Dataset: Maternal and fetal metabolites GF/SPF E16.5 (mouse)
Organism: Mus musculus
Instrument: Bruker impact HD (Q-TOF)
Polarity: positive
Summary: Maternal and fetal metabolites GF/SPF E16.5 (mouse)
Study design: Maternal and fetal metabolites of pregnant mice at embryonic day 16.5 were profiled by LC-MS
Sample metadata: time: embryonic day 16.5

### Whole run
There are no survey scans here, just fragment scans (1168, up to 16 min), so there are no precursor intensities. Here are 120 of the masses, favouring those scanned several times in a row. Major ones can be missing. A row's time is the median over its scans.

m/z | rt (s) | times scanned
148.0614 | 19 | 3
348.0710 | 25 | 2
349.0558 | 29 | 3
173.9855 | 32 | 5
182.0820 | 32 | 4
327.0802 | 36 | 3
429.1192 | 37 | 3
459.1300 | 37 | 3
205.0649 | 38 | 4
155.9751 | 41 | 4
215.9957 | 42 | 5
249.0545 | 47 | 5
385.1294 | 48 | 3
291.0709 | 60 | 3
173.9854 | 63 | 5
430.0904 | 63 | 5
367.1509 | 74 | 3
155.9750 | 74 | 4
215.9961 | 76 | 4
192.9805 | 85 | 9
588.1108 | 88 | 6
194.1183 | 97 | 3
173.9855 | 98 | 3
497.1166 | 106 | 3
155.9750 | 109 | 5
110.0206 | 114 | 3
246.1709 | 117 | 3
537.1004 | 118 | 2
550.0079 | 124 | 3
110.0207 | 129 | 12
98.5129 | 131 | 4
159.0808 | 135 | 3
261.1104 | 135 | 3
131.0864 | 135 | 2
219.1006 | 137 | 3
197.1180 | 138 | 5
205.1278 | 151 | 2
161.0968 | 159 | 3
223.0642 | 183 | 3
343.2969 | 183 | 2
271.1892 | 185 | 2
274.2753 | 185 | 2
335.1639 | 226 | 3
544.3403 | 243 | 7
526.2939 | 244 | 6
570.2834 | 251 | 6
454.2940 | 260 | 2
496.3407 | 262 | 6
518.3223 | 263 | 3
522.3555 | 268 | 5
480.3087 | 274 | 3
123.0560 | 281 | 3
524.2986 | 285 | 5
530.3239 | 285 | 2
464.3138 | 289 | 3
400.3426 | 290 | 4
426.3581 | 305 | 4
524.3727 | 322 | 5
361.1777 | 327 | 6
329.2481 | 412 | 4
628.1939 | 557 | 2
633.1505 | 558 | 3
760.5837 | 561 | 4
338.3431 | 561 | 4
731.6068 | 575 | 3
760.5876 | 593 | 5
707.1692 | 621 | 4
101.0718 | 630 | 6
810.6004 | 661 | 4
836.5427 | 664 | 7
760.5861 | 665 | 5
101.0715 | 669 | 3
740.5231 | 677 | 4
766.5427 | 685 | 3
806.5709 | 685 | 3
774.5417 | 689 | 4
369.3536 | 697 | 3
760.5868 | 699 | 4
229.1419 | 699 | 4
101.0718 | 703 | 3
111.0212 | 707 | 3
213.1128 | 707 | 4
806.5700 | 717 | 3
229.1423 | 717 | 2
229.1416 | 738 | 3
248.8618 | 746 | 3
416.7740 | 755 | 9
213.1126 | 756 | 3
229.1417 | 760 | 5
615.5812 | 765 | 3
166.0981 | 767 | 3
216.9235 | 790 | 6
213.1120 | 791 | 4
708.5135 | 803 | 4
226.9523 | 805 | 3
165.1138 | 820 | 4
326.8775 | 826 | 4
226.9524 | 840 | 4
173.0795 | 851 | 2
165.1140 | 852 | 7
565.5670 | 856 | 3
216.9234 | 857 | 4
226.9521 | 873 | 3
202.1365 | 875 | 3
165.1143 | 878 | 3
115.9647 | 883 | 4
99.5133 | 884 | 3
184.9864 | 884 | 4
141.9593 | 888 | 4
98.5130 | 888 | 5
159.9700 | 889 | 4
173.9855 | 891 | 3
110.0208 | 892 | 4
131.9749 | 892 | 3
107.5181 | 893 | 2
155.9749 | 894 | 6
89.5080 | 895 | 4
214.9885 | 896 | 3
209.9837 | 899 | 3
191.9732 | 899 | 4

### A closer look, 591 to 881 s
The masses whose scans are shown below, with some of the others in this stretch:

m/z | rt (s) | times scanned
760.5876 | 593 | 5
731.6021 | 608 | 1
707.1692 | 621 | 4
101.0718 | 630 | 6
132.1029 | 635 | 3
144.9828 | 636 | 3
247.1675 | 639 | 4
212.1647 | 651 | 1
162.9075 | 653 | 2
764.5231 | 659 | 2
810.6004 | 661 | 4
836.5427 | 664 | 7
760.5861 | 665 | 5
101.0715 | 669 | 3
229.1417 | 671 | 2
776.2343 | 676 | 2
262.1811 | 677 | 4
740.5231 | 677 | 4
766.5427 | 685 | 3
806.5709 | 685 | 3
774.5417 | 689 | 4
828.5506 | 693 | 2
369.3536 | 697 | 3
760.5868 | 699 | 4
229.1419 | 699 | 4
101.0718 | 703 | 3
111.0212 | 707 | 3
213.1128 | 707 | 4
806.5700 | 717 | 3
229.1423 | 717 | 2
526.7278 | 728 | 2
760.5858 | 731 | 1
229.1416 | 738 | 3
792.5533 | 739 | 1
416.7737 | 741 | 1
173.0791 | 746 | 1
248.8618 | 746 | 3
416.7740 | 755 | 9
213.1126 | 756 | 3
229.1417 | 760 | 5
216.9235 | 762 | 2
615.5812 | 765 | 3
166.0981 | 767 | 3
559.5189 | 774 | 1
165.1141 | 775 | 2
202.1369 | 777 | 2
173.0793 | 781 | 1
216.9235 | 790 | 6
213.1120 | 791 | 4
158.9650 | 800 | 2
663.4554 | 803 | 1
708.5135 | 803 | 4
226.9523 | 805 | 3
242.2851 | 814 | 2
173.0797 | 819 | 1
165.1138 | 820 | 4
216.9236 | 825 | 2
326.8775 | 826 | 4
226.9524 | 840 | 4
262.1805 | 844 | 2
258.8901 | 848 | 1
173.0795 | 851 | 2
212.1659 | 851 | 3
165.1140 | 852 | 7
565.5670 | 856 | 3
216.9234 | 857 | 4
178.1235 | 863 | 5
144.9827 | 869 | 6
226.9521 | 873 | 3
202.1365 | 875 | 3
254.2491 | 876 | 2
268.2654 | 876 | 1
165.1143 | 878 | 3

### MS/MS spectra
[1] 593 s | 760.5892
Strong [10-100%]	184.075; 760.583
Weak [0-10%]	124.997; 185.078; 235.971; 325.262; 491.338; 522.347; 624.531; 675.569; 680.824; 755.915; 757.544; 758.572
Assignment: A weak lead: PC 34:1, C42H82NO8P, [M+H]+.
Fragment ions: 184.075 = C12H10NO+ | 760.583 = C42H83NO8P+ (precursor)

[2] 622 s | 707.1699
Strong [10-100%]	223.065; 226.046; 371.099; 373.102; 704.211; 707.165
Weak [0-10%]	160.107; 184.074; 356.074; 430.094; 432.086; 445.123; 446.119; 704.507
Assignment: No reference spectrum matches. No formula scored well.

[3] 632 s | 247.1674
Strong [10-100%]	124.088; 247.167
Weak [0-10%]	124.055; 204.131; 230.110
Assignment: Tentative composition C12H19N6+. A better scan would help confirm this.

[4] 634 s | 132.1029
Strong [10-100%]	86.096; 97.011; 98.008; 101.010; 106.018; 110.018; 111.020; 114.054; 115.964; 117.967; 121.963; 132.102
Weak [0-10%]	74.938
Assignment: Ion C6H14NO2+, likely [M+H]+ of C6H13NO2; structure open.

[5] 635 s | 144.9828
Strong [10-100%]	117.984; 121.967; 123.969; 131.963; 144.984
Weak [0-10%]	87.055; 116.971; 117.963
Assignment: Likely inorganic or metal-containing ion. A better scan would help confirm this.

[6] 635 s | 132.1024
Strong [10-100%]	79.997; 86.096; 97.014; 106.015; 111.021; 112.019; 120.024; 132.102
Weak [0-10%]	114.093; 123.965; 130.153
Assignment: Ion C6H14NO2+, likely [M+H]+ of C6H13NO2; structure open.

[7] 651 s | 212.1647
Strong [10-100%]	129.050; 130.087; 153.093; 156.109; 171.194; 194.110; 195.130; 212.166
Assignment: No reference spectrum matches. Ranked ion formulas (unconfirmed): C12H22NO2+, score 0.16.

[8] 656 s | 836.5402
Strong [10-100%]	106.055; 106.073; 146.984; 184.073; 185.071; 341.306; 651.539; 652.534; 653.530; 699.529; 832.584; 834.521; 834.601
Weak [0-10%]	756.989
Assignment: Tentative composition C46H79NO10P+.

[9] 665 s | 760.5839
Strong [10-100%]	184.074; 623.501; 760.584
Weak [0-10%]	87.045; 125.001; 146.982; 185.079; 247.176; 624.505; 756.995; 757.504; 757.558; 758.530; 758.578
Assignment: Ion C42H83NO8P+, likely [M+H]+ of C42H82NO8P; structure open. Class: Glycerophospholipids.
Fragment ions: 184.074 = C5H15NO4P+ | 760.584 = C42H83NO8P+ (precursor)

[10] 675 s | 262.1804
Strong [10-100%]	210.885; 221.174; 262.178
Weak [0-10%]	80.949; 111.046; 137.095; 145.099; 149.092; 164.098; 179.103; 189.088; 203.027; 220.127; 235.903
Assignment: Tentative composition C16H24NO2+.

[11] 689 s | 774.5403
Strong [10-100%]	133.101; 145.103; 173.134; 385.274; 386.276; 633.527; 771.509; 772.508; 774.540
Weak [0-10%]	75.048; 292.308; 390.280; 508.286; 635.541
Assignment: The ion is C45H77NO7P+.

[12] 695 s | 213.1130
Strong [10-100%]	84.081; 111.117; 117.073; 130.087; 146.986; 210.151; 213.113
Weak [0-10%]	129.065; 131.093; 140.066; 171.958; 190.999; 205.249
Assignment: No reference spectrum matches. No formula scored well.

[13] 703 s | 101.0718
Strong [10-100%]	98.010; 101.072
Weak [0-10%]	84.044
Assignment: Ion C4H9N2O+, likely [M+H]+ of C4H8N2O; structure open.

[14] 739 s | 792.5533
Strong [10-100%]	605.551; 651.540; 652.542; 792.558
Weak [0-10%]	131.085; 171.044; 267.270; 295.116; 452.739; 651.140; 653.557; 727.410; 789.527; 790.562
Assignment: The ion is C45H79NO8P+.

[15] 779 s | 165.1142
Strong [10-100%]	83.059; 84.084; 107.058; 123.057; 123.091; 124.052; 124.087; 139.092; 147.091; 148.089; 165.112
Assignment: Tentative composition C8H13N4+. A better scan would help confirm this.

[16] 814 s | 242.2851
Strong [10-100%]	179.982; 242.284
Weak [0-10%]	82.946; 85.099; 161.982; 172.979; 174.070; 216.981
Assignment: Tentative composition C16H36N+.

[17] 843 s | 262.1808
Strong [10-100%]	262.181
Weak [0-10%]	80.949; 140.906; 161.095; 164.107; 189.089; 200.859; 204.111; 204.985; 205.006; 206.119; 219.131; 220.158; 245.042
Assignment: Tentative composition C16H24NO2+.

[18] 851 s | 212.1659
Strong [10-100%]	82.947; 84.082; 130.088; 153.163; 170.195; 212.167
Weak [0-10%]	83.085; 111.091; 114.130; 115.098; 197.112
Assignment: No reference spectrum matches. No formula scored well.

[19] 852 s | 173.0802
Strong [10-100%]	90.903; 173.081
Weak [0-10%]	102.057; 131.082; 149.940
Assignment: Tentative composition C8H13O4+.

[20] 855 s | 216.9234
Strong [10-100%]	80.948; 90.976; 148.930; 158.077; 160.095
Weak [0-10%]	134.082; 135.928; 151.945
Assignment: Probably not a sample metabolite as such: salt cluster ion, C2H2O4ClNa4+.

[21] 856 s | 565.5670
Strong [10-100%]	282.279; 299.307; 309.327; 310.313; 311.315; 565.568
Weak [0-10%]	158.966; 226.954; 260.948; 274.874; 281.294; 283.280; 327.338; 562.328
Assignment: Tentative composition C36H73N2O2+. The call may need more than this one scan.

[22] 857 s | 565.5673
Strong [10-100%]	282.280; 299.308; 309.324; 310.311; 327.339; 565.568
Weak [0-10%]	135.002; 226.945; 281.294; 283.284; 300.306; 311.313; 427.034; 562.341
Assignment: Tentative composition C36H73N2O2+. The call may need more than this one scan.
Fragment ions: 281.294 = C18H37N2+ | 282.280 = C18H36NO+ | 309.324 = C20H41N2+ | 310.311 = C20H40NO+ | 565.568 = C36H73N2O2+ (precursor)
Possible structures for C36H72N2O2 [M+H]+ (probability): N-[2-(hexadecanoylamino)ethyl]octadecanamide, CCCCCCCCCCCCCCCCCC(=O)NCCNC(=O)CCCCCCCCCCCCCCC (11%) | CCCCCCCCCCCCCCCC(=O)NCCN(CC)C(=O)CCCCCCCCCCCCCCC (in silico) (5%) | not listed (84%)

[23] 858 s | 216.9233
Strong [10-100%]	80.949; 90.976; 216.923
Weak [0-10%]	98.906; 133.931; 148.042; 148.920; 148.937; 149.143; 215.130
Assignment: Probably not a sample metabolite as such: salt cluster ion, C2H2O4ClNa4+.

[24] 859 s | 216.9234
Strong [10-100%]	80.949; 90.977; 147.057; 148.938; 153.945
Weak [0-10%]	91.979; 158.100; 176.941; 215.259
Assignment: Probably not a sample metabolite as such: salt cluster ion, C2O2ClF3Na3+.

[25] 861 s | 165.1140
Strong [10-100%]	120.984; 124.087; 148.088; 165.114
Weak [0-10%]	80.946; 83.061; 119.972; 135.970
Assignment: The ion is C8H13N4+. A better scan would help confirm this.

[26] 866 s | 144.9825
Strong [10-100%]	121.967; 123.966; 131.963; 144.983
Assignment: Likely inorganic or metal-containing ion.

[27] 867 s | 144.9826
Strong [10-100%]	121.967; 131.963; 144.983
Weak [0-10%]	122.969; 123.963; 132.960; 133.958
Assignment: Likely inorganic or metal-containing ion.

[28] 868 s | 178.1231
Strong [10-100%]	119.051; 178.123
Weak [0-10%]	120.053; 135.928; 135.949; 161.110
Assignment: Tentative composition C11H16NO+. A better scan would help confirm this.

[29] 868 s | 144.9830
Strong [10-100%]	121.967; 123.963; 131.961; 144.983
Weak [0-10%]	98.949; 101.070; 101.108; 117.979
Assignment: Tentative composition C5H2N2NaS+. The call may need more than this one scan. Some main peaks are unassigned, so the spectrum may be mixed.

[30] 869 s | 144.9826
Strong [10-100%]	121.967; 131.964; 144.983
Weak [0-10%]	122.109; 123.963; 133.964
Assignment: Likely inorganic or metal-containing ion.

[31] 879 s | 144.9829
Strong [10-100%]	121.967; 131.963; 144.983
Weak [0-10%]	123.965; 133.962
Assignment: Tentative composition C5H2N2NaS+. The call may need more than this one scan. Some main peaks are unassigned, so the spectrum may be mixed.

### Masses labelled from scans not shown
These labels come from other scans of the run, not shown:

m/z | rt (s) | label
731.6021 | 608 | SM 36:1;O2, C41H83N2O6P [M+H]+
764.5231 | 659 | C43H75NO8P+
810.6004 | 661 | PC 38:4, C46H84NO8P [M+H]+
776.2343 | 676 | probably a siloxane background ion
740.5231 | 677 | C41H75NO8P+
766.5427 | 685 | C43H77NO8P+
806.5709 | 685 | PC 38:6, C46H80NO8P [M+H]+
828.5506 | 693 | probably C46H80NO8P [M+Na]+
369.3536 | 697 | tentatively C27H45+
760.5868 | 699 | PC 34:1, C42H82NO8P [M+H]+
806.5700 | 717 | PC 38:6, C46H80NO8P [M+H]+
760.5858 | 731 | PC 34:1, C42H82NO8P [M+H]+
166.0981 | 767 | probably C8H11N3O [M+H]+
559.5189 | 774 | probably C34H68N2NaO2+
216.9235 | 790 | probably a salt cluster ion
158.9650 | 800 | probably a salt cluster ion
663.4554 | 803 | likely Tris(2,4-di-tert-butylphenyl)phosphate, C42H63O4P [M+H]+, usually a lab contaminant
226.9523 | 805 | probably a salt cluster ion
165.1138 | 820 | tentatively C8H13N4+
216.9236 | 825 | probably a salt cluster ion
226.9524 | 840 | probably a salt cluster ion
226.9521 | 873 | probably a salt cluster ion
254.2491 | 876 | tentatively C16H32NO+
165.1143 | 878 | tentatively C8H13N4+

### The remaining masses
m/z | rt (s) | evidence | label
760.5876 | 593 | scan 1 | tentatively PC 34:1, C42H82NO8P [M+H]+
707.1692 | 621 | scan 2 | unknown
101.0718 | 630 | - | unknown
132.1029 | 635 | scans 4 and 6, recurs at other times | probably C6H13NO2 [M+H]+ (perhaps background, or a peak's tail)
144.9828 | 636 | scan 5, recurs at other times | probably an inorganic or metal-containing ion (perhaps background, or a peak's tail)
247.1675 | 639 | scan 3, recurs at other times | tentatively C12H19N6+ (perhaps background, or a peak's tail)
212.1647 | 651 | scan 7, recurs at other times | unknown (perhaps background, or a peak's tail)
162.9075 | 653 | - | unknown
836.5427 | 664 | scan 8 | tentatively C46H79NO10P+
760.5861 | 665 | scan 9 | probably C42H82NO8P [M+H]+
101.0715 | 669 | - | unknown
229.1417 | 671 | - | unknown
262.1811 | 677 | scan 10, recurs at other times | tentatively C16H24NO2+ (perhaps background, or a peak's tail)
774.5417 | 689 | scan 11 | probably C45H77NO7P+
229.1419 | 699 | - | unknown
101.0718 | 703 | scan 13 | probably C4H8N2O [M+H]+
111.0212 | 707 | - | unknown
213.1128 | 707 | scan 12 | unknown
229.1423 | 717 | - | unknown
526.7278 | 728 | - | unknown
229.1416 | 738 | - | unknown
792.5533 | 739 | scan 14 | probably C45H79NO8P+
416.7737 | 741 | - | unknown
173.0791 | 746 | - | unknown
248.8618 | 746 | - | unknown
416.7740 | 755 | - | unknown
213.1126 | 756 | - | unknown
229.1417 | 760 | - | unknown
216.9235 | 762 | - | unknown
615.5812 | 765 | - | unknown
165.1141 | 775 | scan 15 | tentatively C8H13N4+
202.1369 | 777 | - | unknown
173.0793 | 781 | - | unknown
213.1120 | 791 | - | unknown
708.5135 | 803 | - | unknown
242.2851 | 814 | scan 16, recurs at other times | tentatively C16H36N+ (perhaps background, or a peak's tail)
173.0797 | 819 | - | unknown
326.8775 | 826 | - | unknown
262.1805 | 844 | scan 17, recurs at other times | tentatively C16H24NO2+ (perhaps background, or a peak's tail)
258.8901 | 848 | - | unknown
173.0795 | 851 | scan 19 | tentatively C8H13O4+
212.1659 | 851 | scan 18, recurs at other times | unknown (perhaps background, or a peak's tail)
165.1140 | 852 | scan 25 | probably C8H13N4+
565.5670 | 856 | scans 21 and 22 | tentatively C36H73N2O2+
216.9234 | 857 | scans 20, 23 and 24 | probably a salt cluster ion
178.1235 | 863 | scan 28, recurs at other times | tentatively C11H16NO+ (perhaps background, or a peak's tail)
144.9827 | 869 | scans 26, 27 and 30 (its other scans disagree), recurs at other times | probably an inorganic or metal-containing ion (perhaps background, or a peak's tail)
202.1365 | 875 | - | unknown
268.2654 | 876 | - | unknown